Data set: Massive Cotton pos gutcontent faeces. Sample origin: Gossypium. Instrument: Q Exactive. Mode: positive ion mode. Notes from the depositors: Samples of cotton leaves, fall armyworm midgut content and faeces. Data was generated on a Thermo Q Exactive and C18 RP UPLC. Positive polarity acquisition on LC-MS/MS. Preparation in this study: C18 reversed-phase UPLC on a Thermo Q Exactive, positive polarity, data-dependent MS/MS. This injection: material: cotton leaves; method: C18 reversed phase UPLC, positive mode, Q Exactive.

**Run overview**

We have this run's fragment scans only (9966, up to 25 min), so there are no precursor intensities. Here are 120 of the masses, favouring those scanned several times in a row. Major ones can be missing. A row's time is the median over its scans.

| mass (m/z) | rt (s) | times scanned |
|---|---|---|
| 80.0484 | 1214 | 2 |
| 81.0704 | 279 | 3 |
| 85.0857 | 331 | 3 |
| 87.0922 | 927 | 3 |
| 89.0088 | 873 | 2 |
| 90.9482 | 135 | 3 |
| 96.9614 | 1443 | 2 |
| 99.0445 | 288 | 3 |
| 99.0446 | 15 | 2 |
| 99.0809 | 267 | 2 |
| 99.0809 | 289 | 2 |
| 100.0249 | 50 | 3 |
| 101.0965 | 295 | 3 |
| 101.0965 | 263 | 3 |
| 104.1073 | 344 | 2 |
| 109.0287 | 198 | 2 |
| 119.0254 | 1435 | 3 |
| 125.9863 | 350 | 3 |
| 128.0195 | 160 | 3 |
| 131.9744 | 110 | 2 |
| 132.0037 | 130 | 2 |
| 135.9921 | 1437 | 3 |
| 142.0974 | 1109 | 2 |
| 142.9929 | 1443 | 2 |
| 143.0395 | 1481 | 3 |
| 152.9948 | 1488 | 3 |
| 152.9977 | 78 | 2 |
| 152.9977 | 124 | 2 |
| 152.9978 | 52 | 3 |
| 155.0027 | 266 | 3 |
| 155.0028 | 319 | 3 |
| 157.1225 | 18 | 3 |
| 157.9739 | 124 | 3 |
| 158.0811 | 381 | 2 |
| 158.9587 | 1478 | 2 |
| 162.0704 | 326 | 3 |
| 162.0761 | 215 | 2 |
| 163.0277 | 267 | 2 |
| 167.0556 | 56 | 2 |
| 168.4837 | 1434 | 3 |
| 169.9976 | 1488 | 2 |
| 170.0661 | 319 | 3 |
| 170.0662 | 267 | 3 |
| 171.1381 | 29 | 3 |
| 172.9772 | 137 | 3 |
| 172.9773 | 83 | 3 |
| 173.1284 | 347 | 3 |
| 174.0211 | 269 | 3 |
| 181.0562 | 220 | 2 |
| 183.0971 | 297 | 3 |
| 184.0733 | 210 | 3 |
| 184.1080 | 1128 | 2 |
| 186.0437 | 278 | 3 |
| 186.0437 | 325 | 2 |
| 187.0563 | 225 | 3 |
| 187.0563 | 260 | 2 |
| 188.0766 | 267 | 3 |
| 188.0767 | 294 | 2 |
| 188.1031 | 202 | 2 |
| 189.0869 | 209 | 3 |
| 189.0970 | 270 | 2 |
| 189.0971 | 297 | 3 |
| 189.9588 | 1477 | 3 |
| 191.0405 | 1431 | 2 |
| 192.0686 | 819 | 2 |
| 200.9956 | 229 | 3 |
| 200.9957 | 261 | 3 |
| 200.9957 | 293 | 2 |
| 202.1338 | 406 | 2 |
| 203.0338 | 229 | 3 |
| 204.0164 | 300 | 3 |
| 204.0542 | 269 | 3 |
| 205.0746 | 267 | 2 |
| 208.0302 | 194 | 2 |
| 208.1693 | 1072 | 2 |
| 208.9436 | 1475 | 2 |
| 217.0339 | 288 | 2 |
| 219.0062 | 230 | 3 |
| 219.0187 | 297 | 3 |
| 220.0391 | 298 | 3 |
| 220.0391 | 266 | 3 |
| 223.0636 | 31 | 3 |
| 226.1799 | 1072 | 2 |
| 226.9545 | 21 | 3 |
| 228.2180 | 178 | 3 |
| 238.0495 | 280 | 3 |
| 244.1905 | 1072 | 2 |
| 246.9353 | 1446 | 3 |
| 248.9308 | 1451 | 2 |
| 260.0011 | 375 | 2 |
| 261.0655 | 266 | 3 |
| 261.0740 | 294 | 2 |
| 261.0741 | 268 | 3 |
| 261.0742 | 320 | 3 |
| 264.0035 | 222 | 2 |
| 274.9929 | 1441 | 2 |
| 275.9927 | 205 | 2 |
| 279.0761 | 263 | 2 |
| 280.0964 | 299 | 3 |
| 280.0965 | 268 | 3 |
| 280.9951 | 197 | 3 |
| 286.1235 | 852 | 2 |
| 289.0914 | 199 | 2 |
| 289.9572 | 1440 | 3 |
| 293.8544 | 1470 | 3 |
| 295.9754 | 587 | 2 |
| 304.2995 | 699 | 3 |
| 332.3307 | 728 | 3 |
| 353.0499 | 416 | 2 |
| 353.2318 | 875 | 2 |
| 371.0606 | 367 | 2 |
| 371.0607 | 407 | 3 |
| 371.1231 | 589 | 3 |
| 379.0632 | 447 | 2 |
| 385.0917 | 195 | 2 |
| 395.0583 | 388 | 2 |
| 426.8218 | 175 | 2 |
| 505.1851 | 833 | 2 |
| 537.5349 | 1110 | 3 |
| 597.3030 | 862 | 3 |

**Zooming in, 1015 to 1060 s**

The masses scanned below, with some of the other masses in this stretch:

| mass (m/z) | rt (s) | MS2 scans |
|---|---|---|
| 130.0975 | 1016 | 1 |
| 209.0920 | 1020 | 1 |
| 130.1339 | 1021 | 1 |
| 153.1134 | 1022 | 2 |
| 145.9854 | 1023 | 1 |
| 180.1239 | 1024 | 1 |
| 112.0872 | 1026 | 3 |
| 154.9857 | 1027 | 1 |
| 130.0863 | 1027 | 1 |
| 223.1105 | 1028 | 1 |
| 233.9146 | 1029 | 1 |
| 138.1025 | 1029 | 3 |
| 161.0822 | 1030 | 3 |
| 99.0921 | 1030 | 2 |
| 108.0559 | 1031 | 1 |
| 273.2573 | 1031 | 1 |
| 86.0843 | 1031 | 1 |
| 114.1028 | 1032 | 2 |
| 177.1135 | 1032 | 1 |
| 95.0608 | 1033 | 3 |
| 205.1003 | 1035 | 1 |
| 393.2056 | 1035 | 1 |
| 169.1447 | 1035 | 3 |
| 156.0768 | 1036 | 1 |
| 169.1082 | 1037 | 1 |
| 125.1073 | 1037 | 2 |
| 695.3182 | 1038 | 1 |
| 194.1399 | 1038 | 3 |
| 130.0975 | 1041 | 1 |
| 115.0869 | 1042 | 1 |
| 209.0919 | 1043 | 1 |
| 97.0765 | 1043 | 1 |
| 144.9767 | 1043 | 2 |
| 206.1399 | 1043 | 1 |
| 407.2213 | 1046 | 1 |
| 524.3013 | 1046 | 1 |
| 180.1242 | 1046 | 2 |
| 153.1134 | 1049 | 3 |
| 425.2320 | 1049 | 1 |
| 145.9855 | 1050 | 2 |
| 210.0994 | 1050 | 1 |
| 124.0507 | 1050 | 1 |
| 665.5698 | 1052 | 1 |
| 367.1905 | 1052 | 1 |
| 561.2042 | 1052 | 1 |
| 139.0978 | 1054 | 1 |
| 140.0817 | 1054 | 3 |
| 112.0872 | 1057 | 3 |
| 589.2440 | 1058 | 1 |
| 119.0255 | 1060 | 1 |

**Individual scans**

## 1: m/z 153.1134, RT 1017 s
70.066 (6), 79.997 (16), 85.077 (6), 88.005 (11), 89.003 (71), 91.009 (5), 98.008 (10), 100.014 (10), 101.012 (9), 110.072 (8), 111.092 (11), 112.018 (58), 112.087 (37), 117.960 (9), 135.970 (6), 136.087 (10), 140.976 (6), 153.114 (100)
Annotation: Ion formula probably C7H13N4+.

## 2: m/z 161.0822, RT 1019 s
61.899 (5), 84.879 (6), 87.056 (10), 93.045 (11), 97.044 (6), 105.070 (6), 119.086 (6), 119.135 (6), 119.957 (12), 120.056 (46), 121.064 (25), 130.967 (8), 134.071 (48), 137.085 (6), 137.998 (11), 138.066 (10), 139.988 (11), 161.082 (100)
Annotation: The ion is C8H9N4+. This scan alone may not settle the call. Confidence 0.98.
Annotated peaks:
  m/z 93.045 C5H5N2+ (C3H4N2 lost)
  m/z 120.056 C6H6N3+ (C2H3N lost)
  m/z 121.064 C6H7N3+•
  m/z 134.071 C7H8N3+ (HCN lost)
  m/z 161.082 C8H9N4+ precursor

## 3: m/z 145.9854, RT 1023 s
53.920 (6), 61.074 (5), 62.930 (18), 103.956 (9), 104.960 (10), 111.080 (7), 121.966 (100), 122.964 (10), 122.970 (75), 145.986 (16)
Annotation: Reads as inorganic or metal-containing ion. Confidence 0.80.

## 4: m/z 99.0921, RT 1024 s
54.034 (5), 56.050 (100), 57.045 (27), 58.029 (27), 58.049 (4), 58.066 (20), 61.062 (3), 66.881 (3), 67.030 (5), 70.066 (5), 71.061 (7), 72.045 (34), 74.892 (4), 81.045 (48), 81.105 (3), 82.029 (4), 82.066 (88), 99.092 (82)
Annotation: The ion is C5H11N2+. Confidence 0.99.
Annotated peaks:
  m/z 54.034 C3H4N+ (C2H7N lost)
  m/z 56.050 C3H6N+ (C2H5N lost)
  m/z 57.045 C2H5N2+ (C3H6 lost)
  m/z 58.066 C3H8N+ (C2H3N lost)
  m/z 70.066 C4H8N+ (CH3N lost)
  m/z 71.061 C3H7N2+ (C2H4 lost)
  m/z 82.066 C5H8N+ (NH3 lost)
  m/z 99.092 C5H11N2+ precursor

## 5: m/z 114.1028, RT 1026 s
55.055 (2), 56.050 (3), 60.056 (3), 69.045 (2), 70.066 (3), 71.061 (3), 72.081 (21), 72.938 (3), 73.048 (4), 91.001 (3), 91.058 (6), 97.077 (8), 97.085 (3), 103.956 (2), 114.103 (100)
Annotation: The ion is C5H12N3+. Confidence 1.00.
Annotated peaks:
  m/z 55.055 C4H7+ (CH5N3 lost)
  m/z 56.050 C3H6N+ (C2H6N2 lost)
  m/z 69.045 C3H5N2+ (C2H7N lost)
  m/z 70.066 C4H8N+ (CH4N2 lost)
  m/z 71.061 C3H7N2+ (C2H5N lost)
  m/z 72.081 C4H10N+ (CH2N2 lost)
  m/z 97.077 C5H9N2+ (NH3 lost)
  m/z 114.103 C5H12N3+ precursor

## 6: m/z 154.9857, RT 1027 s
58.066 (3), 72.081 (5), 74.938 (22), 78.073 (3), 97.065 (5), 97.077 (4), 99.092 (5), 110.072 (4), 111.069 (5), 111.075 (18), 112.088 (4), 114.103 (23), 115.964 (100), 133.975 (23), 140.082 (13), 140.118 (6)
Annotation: Unknown.

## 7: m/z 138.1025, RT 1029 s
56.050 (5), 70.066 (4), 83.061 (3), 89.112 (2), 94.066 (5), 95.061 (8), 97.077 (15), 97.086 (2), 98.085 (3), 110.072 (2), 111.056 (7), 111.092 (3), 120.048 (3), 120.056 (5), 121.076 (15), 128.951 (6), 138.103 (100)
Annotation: The ion is C7H12N3+. Confidence 1.00.
Annotated peaks:
  m/z 56.050 C3H6N+ (C4H6N2 lost)
  m/z 70.066 C4H8N+ (C3H4N2 lost)
  m/z 83.061 C4H7N2+ (C3H5N lost)
  m/z 94.066 C6H8N+ (CH4N2 lost)
  m/z 95.061 C5H7N2+ (C2H5N lost)
  m/z 97.077 C5H9N2+ (C2H3N lost)
  m/z 110.072 C5H8N3+ (C2H4 lost)
  m/z 111.092 C6H11N2+ (HCN lost)
  m/z 121.076 C7H9N2+ (NH3 lost)
  m/z 138.103 C7H12N3+ precursor

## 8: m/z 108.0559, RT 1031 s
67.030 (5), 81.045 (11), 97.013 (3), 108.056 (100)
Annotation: The ion is C5H6N3+. Confidence 0.97.
Annotated peaks:
  m/z 67.030 C3H3N2+ (C2H3N lost)
  m/z 81.045 C4H5N2+ (HCN lost)
  m/z 108.056 C5H6N3+ precursor

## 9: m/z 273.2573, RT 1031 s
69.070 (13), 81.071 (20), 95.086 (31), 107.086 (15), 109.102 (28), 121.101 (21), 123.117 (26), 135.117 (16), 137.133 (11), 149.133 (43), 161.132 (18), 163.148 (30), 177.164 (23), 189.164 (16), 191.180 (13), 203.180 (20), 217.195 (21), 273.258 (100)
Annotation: The ion is C20H33+. Confidence 1.00.
Annotated peaks:
  m/z 69.070 C5H9+
  m/z 81.071 C6H9+
  m/z 95.086 C7H11+
  m/z 107.086 C8H11+
  m/z 109.102 C8H13+
  m/z 121.101 C9H13+
  m/z 123.117 C9H15+
  m/z 135.117 C10H15+
  m/z 137.133 C10H17+
  m/z 149.133 C11H17+
  m/z 161.132 C12H17+
  m/z 163.148 C12H19+
  m/z 177.164 C13H21+ (C7H12 lost)
  m/z 189.164 C14H21+ (C6H12 lost)
  m/z 191.180 C14H23+ (C6H10 lost)
  m/z 203.180 C15H23+ (C5H10 lost)
  m/z 217.195 C16H25+ (C4H8 lost)
  m/z 273.258 C20H33+ precursor

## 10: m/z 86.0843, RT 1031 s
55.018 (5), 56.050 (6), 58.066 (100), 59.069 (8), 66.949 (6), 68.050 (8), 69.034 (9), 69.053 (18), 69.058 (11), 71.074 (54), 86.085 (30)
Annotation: Precursor loses NH3 to 69.058. Fragments with one fitting formula: 58.066 C3H8N+, 56.050 C3H6N+.

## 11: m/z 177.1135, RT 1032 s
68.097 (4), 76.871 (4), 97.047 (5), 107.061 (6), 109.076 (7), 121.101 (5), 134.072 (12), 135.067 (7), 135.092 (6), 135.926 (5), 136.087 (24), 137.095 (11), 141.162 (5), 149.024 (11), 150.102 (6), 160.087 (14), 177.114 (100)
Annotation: The ion is C9H13N4+. Confidence 1.00.
Annotated peaks:
  m/z 107.061 C6H7N2+ (C3H6N2 lost)
  m/z 109.076 C6H9N2+ (C3H4N2 lost)
  m/z 134.072 C7H8N3+ (C2H5N lost)
  m/z 135.067 C6H7N4+ (C3H6 lost)
  m/z 135.092 C8H11N2+ (CH2N2 lost)
  m/z 136.087 C7H10N3+ (C2H3N lost)
  m/z 137.095 C7H11N3+•
  m/z 150.102 C8H12N3+ (HCN lost)
  m/z 160.087 C9H10N3+ (NH3 lost)
  m/z 177.114 C9H13N4+ precursor

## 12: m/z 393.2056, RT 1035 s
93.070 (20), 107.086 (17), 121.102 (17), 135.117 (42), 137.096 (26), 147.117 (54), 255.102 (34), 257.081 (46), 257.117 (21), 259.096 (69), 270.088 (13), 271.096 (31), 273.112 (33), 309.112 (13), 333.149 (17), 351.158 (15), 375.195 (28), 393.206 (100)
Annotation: The ion is C25H29O4+. Confidence 1.00.
Annotated peaks:
  m/z 93.070 C7H9+
  m/z 107.086 C8H11+
  m/z 121.102 C9H13+
  m/z 135.117 C10H15+
  m/z 137.096 C9H13O+
  m/z 147.117 C11H15+
  m/z 255.102 C16H15O3+
  m/z 257.081 C15H13O4+
  m/z 259.096 C15H15O4+
  m/z 270.088 C16H14O4+•
  m/z 271.096 C16H15O4+
  m/z 273.112 C16H17O4+
  m/z 309.112 C19H17O4+ (C6H12 lost)
  m/z 333.149 C22H21O3+ (C3H8O lost)
  m/z 375.195 C25H27O3+ (H2O lost)
  m/z 393.206 C25H29O4+ precursor

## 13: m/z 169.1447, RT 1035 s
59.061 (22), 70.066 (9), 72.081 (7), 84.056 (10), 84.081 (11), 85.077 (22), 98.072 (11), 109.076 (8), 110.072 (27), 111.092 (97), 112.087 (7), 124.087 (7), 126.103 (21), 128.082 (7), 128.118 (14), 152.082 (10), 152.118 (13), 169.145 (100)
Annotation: The ion is C8H17N4+. Confidence 0.99.
Annotated peaks:
  m/z 59.061 C2H7N2+
  m/z 70.066 C4H8N+ (C4H9N3 lost)
  m/z 72.081 C4H10N+ (C4H7N3 lost)
  m/z 84.056 C3H6N3+ (C5H11N lost)
  m/z 84.081 C5H10N+ (C3H7N3 lost)
  m/z 85.077 C4H9N2+ (C4H8N2 lost)
  m/z 98.072 C4H8N3+ (C4H9N lost)
  m/z 109.076 C6H9N2+ (C2H8N2 lost)
  m/z 110.072 C5H8N3+ (C3H9N lost)
  m/z 111.092 C6H11N2+ (C2H6N2 lost)
  m/z 112.087 C5H10N3+ (C3H7N lost)
  m/z 124.087 C6H10N3+ (C2H7N lost)
  m/z 126.103 C6H12N3+ (C2H5N lost)
  m/z 128.118 C6H14N3+ (C2H3N lost)
  m/z 152.118 C8H14N3+ (NH3 lost)
  m/z 169.145 C8H17N4+ precursor

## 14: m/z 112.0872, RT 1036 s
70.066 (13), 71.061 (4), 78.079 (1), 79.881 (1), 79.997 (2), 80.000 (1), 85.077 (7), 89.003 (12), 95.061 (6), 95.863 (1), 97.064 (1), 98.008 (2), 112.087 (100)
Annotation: The ion is C5H10N3+. Confidence 1.00.
Annotated peaks:
  m/z 70.066 C4H8N+ (CH2N2 lost)
  m/z 71.061 C3H7N2+ (C2H3N lost)
  m/z 85.077 C4H9N2+ (HCN lost)
  m/z 95.061 C5H7N2+ (NH3 lost)
  m/z 112.087 C5H10N3+ precursor

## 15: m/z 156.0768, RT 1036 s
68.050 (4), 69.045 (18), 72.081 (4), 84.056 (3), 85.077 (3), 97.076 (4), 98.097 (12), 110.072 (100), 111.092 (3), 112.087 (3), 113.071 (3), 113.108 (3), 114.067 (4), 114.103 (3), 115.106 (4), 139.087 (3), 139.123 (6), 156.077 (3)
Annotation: Ion C6H10N3O2+, likely [M+H]+ of C6H9N3O2; structure open. Confidence 0.96.
Candidates for C6H9N3O2 [M+H]+, with the chance of each:
  histidine, NC(Cc1c[nH]cn1)C(=O)O, p=0.29
  2-(1H-imidazol-5-ylamino)propanoic acid, CC(Nc1cnc[nH]1)C(=O)O, p=0.08
  something else, p=0.63
Annotated peaks:
  m/z 69.045 C3H5N2+ (C3H5NO2 lost)
  m/z 97.076 C5H9N2+ (CHNO2 lost)
  m/z 110.072 C5H8N3+ (CH2O2 lost)
  m/z 114.067 C4H8N3O+ (C2H2O lost)
  m/z 156.077 C6H10N3O2+ precursor

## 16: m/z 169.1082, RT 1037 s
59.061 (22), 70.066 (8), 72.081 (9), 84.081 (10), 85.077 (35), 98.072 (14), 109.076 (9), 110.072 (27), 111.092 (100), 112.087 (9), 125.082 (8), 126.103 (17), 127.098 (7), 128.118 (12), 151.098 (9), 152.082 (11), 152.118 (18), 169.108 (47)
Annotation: The ion is C7H13N4O+. Confidence 0.98.
Annotated peaks:
  m/z 59.061 C2H7N2+
  m/z 70.066 C4H8N+ (C3H5N3O lost)
  m/z 72.081 C4H10N+ (C3H3N3O lost)
  m/z 84.081 C5H10N+ (C2H3N3O lost)
  m/z 85.077 C4H9N2+ (C3H4N2O lost)
  m/z 98.072 C4H8N3+ (C3H5NO lost)
  m/z 109.076 C6H9N2+ (CH4N2O lost)
  m/z 110.072 C5H8N3+ (C2H5NO lost)
  m/z 111.092 C6H11N2+ (CH2N2O lost)
  m/z 112.087 C5H10N3+ (C2H3NO lost)
  m/z 125.082 C5H9N4+ (C2H4O lost)
  m/z 126.103 C6H12N3+ (HNCO lost)
  m/z 127.098 C5H11N4+ (C2H2O lost)
  m/z 151.098 C7H11N4+ (H2O lost)
  m/z 152.082 C7H10N3O+ (NH3 lost)
  m/z 169.108 C7H13N4O+ precursor

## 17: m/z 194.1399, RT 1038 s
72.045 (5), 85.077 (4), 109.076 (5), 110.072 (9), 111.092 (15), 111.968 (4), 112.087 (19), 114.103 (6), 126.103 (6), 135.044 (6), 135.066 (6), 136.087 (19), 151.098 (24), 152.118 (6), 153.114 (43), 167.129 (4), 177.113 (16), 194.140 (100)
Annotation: The ion is C9H16N5+. Confidence 1.00.
Annotated peaks:
  m/z 85.077 C4H9N2+
  m/z 109.076 C6H9N2+ (C3H7N3 lost)
  m/z 110.072 C5H8N3+ (C4H8N2 lost)
  m/z 111.092 C6H11N2+ (C3H5N3 lost)
  m/z 112.087 C5H10N3+ (C4H6N2 lost)
  m/z 114.103 C5H12N3+ (C4H4N2 lost)
  m/z 126.103 C6H12N3+ (C3H4N2 lost)
  m/z 135.066 C6H7N4+ (C3H9N lost)
  m/z 136.087 C7H10N3+ (C2H6N2 lost)
  m/z 151.098 C7H11N4+ (C2H5N lost)
  m/z 152.118 C8H14N3+ (CH2N2 lost)
  m/z 153.114 C7H13N4+ (C2H3N lost)
  m/z 167.129 C8H15N4+ (HCN lost)
  m/z 194.140 C9H16N5+ precursor

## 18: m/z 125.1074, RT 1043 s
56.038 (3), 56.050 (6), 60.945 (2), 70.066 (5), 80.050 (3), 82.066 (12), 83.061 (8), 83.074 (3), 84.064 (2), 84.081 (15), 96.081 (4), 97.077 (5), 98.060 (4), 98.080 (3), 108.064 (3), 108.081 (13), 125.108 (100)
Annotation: The ion is C7H13N2+. Confidence 0.99.
Annotated peaks:
  m/z 56.050 C3H6N+ (C4H7N lost)
  m/z 70.066 C4H8N+ (C3H5N lost)
  m/z 80.050 C5H6N+ (C2H7N lost)
  m/z 82.066 C5H8N+ (C2H5N lost)
  m/z 83.061 C4H7N2+ (C3H6 lost)
  m/z 84.081 C5H10N+ (C2H3N lost)
  m/z 96.081 C6H10N+ (CH3N lost)
  m/z 97.077 C5H9N2+ (C2H4 lost)
  m/z 108.081 C7H10N+ (NH3 lost)
  m/z 125.108 C7H13N2+ precursor

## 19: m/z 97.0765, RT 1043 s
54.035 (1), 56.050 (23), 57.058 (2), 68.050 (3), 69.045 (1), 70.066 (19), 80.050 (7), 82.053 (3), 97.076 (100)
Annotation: The ion is C5H9N2+. Confidence 1.00.
Annotated peaks:
  m/z 54.035 C3H4N+ (C2H5N lost)
  m/z 56.050 C3H6N+ (C2H3N lost)
  m/z 68.050 C4H6N+ (CH3N lost)
  m/z 70.066 C4H8N+ (HCN lost)
  m/z 80.050 C5H6N+ (NH3 lost)
  m/z 97.076 C5H9N2+ precursor

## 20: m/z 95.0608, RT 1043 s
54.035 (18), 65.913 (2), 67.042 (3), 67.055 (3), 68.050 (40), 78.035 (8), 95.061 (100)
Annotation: The ion is C5H7N2+. Confidence 1.00. Likely class: Organonitrogen compounds.
Annotated peaks:
  m/z 54.035 C3H4N+ (C2H3N lost)
  m/z 68.050 C4H6N+ (HCN lost)
  m/z 78.035 C5H4N+ (NH3 lost)
  m/z 95.061 C5H7N2+ precursor

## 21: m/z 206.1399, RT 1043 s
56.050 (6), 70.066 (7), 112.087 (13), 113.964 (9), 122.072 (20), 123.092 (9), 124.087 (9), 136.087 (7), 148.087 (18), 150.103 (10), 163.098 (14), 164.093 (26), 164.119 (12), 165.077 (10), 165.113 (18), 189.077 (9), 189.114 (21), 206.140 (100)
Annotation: The ion is C10H16N5+. Confidence 0.99.
Annotated peaks:
  m/z 56.050 C3H6N+
  m/z 70.066 C4H8N+
  m/z 112.087 C5H10N3+ (C5H6N2 lost)
  m/z 122.072 C6H8N3+ (C4H8N2 lost)
  m/z 123.092 C7H11N2+ (C3H5N3 lost)
  m/z 124.087 C6H10N3+ (C4H6N2 lost)
  m/z 136.087 C7H10N3+ (C3H6N2 lost)
  m/z 148.087 C8H10N3+ (C2H6N2 lost)
  m/z 150.103 C8H12N3+ (C2H4N2 lost)
  m/z 163.098 C8H11N4+ (C2H5N lost)
  m/z 164.093 C7H10N5+ (C3H6 lost)
  m/z 164.119 C9H14N3+ (CH2N2 lost)
  m/z 165.113 C8H13N4+ (C2H3N lost)
  m/z 189.114 C10H13N4+ (NH3 lost)
  m/z 206.140 C10H16N5+ precursor

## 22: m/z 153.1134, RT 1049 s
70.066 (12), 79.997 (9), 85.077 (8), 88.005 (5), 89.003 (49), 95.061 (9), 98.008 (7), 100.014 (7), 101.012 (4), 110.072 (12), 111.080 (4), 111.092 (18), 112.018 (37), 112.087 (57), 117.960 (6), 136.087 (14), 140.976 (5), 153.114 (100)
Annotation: The ion is C7H13N4+. Confidence 0.97.
Annotated peaks:
  m/z 70.066 C4H8N+ (C3H5N3 lost)
  m/z 85.077 C4H9N2+ (C3H4N2 lost)
  m/z 95.061 C5H7N2+ (C2H6N2 lost)
  m/z 110.072 C5H8N3+ (C2H5N lost)
  m/z 111.092 C6H11N2+ (CH2N2 lost)
  m/z 112.087 C5H10N3+ (C2H3N lost)
  m/z 136.087 C7H10N3+ (NH3 lost)
  m/z 153.114 C7H13N4+ precursor

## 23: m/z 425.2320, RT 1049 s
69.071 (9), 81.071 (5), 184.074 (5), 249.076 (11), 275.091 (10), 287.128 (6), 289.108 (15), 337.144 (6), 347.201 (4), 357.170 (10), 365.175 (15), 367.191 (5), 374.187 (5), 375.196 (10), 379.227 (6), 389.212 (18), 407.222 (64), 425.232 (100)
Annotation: The ion is C26H33O5+. Confidence 0.94.
Annotated peaks:
  m/z 69.071 C5H9+
  m/z 81.071 C6H9+
  m/z 249.076 C13H13O5+
  m/z 275.091 C15H15O5+
  m/z 287.128 C17H19O4+
  m/z 289.108 C16H17O5+
  m/z 337.144 C21H21O4+ (C5H12O lost)
  m/z 347.201 C24H27O2+ (C2H6O3 lost)
  m/z 357.170 C21H25O5+ (C5H8 lost)
  m/z 365.175 C23H25O4+ (C3H8O lost)
  m/z 367.191 C23H27O4+ (C3H6O lost)
  m/z 375.196 C25H27O3+
  m/z 379.227 C25H31O3+ (CH2O2 lost)
  m/z 389.212 C26H29O3+ (2 H2O lost)
  m/z 407.222 C26H31O4+ (H2O lost)
  m/z 425.232 C26H33O5+ precursor

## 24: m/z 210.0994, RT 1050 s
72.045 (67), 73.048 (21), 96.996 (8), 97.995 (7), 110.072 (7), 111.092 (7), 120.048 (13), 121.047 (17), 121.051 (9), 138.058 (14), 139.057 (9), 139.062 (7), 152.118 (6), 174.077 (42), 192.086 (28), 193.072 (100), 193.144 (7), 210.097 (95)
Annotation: Ion formula probably C7H16NO6+. Confidence 0.85.
Annotated peaks:
  m/z 72.045 C3H6NO+
  m/z 174.077 C7H12NO4+ (2 H2O lost)
  m/z 193.072 C7H13O6+ (NH3 lost)
  m/z 210.097 C7H16NO6+ precursor

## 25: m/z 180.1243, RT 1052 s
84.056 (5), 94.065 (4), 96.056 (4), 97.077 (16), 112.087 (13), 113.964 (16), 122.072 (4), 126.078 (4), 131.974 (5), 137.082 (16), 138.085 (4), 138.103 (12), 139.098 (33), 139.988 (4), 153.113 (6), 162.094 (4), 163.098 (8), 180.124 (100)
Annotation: The ion is C8H14N5+. Confidence 1.00.
Annotated peaks:
  m/z 84.056 C3H6N3+ (C5H8N2 lost)
  m/z 94.065 C6H8N+ (C2H6N4 lost)
  m/z 96.056 C4H6N3+ (C4H8N2 lost)
  m/z 97.077 C5H9N2+ (C3H5N3 lost)
  m/z 112.087 C5H10N3+ (C3H4N2 lost)
  m/z 122.072 C6H8N3+ (C2H6N2 lost)
  m/z 137.082 C6H9N4+ (C2H5N lost)
  m/z 138.103 C7H12N3+ (CH2N2 lost)
  m/z 139.098 C6H11N4+ (C2H3N lost)
  m/z 153.113 C7H13N4+ (HCN lost)
  m/z 163.098 C8H11N4+ (NH3 lost)
  m/z 180.124 C8H14N5+ precursor

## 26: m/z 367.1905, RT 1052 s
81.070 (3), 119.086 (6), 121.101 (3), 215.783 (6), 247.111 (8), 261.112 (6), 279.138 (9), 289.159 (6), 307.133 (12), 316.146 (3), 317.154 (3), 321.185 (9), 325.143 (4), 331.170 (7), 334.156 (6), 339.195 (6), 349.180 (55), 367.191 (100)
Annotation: The ion is C23H27O4+. Confidence 0.96.
Annotated peaks:
  m/z 81.070 C6H9+
  m/z 119.086 C9H11+
  m/z 121.101 C9H13+
  m/z 261.112 C15H17O4+
  m/z 279.138 C19H19O2+ (C4H8O2 lost)
  m/z 289.159 C21H21O+ (C2H6O3 lost)
  m/z 307.133 C20H19O3+ (C3H8O lost)
  m/z 317.154 C22H21O2+
  m/z 321.185 C22H25O2+ (CH2O2 lost)
  m/z 325.143 C20H21O4+ (C3H6 lost)
  m/z 331.170 C23H23O2+ (2 H2O lost)
  m/z 334.156 C22H22O3+•
  m/z 339.195 C22H27O3+ (CO lost)
  m/z 349.180 C23H25O3+ (H2O lost)
  m/z 367.191 C23H27O4+ precursor

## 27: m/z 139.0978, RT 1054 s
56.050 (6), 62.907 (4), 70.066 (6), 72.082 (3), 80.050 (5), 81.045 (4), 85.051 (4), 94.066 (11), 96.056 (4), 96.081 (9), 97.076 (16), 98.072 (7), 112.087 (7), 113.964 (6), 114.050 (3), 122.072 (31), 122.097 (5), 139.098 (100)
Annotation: The ion is C6H11N4+. Confidence 1.00.
Annotated peaks:
  m/z 56.050 C3H6N+ (C3H5N3 lost)
  m/z 70.066 C4H8N+ (C2H3N3 lost)
  m/z 72.082 C4H10N+ (C2HN3 lost)
  m/z 80.050 C5H6N+ (CH5N3 lost)
  m/z 81.045 C4H5N2+ (C2H6N2 lost)
  m/z 96.056 C4H6N3+ (C2H5N lost)
  m/z 97.076 C5H9N2+ (CH2N2 lost)
  m/z 98.072 C4H8N3+ (C2H3N lost)
  m/z 112.087 C5H10N3+ (HCN lost)
  m/z 122.072 C6H8N3+ (NH3 lost)
  m/z 139.098 C6H11N4+ precursor

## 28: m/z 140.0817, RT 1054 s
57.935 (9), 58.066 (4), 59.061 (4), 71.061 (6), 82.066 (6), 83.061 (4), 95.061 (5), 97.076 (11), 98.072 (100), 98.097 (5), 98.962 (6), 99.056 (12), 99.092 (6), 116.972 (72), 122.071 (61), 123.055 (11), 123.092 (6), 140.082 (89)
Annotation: Ion C6H10N3O+, likely [M+H]+ of C6H9N3O; structure open. Confidence 0.98. Likely class: Organonitrogen compounds.
Annotated peaks:
  m/z 58.066 C3H8N+ (C3H2N2O lost)
  m/z 59.061 C2H7N2+ (C4H3NO lost)
  m/z 71.061 C3H7N2+ (C3H3NO lost)
  m/z 82.066 C5H8N+ (CH2N2O lost)
  m/z 83.061 C4H7N2+ (C2H3NO lost)
  m/z 95.061 C5H7N2+ (CH3NO lost)
  m/z 97.076 C5H9N2+ (HNCO lost)
  m/z 98.072 C4H8N3+ (C2H2O lost)
  m/z 99.056 C4H7N2O+ (C2H3N lost)
  m/z 122.071 C6H8N3+ (H2O lost)
  m/z 123.055 C6H7N2O+ (NH3 lost)
  m/z 140.082 C6H10N3O+ precursor

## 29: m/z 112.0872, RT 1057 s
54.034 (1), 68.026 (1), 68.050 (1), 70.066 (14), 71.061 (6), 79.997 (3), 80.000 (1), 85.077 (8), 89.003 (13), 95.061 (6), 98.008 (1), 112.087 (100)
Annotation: The ion is C5H10N3+. Confidence 1.00. Likely class: Azoles.
Annotated peaks:
  m/z 54.034 C3H4N+ (C2H6N2 lost)
  m/z 68.050 C4H6N+ (CH4N2 lost)
  m/z 70.066 C4H8N+ (CH2N2 lost)
  m/z 71.061 C3H7N2+ (C2H3N lost)
  m/z 85.077 C4H9N2+ (HCN lost)
  m/z 95.061 C5H7N2+ (NH3 lost)
  m/z 112.087 C5H10N3+ precursor

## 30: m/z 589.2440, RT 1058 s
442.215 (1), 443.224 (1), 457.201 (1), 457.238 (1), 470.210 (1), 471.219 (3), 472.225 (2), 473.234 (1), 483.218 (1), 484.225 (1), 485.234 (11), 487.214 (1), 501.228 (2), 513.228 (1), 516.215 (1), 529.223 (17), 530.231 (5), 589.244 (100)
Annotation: Ion formula probably C35H33N4O5+. Confidence 0.54.
Candidates for C35H32N4O5 [M+H]+, with the chance of each:
  C=CC1=C(C)c2cc3[nH]c(c(C=CC(=O)O)c3C)c3c4nc(cc5[nH]c(cc1n2)c(C)c5CC)C(C)=C4C(=O)C3C(=O)OC, p=0.27
  something else, p=0.73
Annotated peaks:
  m/z 470.210 C28H28N3O4+
  m/z 487.214 C31H27N4O2+
  m/z 529.223 C33H29N4O3+ (C2H4O2 lost)
  m/z 530.231 C33H30N4O3+•
  m/z 589.244 C35H33N4O5+ precursor

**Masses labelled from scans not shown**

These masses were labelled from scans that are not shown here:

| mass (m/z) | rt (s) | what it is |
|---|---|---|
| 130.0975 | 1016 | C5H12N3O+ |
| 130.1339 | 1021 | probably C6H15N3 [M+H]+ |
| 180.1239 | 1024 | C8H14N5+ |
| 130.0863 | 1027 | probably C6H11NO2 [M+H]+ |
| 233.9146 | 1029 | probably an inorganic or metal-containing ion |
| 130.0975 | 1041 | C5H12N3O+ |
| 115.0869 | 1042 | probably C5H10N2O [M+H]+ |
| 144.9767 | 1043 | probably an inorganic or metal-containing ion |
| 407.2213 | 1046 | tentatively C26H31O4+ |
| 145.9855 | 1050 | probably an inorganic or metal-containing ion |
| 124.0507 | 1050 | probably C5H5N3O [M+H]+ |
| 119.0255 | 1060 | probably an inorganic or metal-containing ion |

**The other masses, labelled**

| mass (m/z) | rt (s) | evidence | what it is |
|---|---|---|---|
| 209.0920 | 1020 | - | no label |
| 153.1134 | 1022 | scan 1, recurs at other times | tentatively C7H13N4+ (perhaps background, or a peak's tail) |
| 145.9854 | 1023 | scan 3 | probably an inorganic or metal-containing ion |
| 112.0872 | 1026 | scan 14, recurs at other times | C5H10N3+ (perhaps background, or a peak's tail) |
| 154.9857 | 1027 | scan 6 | no label |
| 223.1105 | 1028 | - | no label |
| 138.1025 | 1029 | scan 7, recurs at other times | C7H12N3+ (perhaps background, or a peak's tail) |
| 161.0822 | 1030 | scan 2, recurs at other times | probably C8H9N4+ (perhaps background, or a peak's tail) |
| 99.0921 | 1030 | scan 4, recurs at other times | C5H11N2+ (perhaps background, or a peak's tail) |
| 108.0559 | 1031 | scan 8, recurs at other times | C5H6N3+ (perhaps background, or a peak's tail) |
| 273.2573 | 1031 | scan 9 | C20H33+ |
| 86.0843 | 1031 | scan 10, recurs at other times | no label (perhaps background, or a peak's tail) |
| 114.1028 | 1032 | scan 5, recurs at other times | C5H12N3+ (perhaps background, or a peak's tail) |
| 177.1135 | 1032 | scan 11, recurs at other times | C9H13N4+ (perhaps background, or a peak's tail) |
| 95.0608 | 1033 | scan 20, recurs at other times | C5H7N2+ (perhaps background, or a peak's tail) |
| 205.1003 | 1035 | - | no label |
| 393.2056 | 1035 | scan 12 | C25H29O4+ |
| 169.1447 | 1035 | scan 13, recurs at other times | C8H17N4+ (perhaps background, or a peak's tail) |
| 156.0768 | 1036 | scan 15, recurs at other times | probably C6H9N3O2 [M+H]+ (perhaps background, or a peak's tail) |
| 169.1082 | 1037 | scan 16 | C7H13N4O+ |
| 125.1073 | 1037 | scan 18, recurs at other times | C7H13N2+ (perhaps background, or a peak's tail) |
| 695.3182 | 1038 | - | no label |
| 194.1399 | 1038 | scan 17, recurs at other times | C9H16N5+ (perhaps background, or a peak's tail) |
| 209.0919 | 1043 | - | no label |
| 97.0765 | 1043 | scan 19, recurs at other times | C5H9N2+ (perhaps background, or a peak's tail) |
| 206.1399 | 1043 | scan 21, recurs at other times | C10H16N5+ (perhaps background, or a peak's tail) |
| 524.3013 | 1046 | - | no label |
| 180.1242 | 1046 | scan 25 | C8H14N5+ |
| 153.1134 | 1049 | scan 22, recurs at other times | C7H13N4+ (perhaps background, or a peak's tail) |
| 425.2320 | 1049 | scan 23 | C26H33O5+ |
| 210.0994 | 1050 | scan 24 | tentatively C7H16NO6+ |
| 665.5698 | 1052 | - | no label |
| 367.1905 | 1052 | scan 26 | C23H27O4+ |
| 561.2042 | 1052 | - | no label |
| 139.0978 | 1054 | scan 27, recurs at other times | C6H11N4+ (perhaps background, or a peak's tail) |
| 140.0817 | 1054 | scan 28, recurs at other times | probably C6H9N3O [M+H]+ (perhaps background, or a peak's tail) |
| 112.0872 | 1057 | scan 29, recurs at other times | C5H10N3+ (perhaps background, or a peak's tail) |
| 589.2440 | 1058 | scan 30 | tentatively C35H33N4O5+ |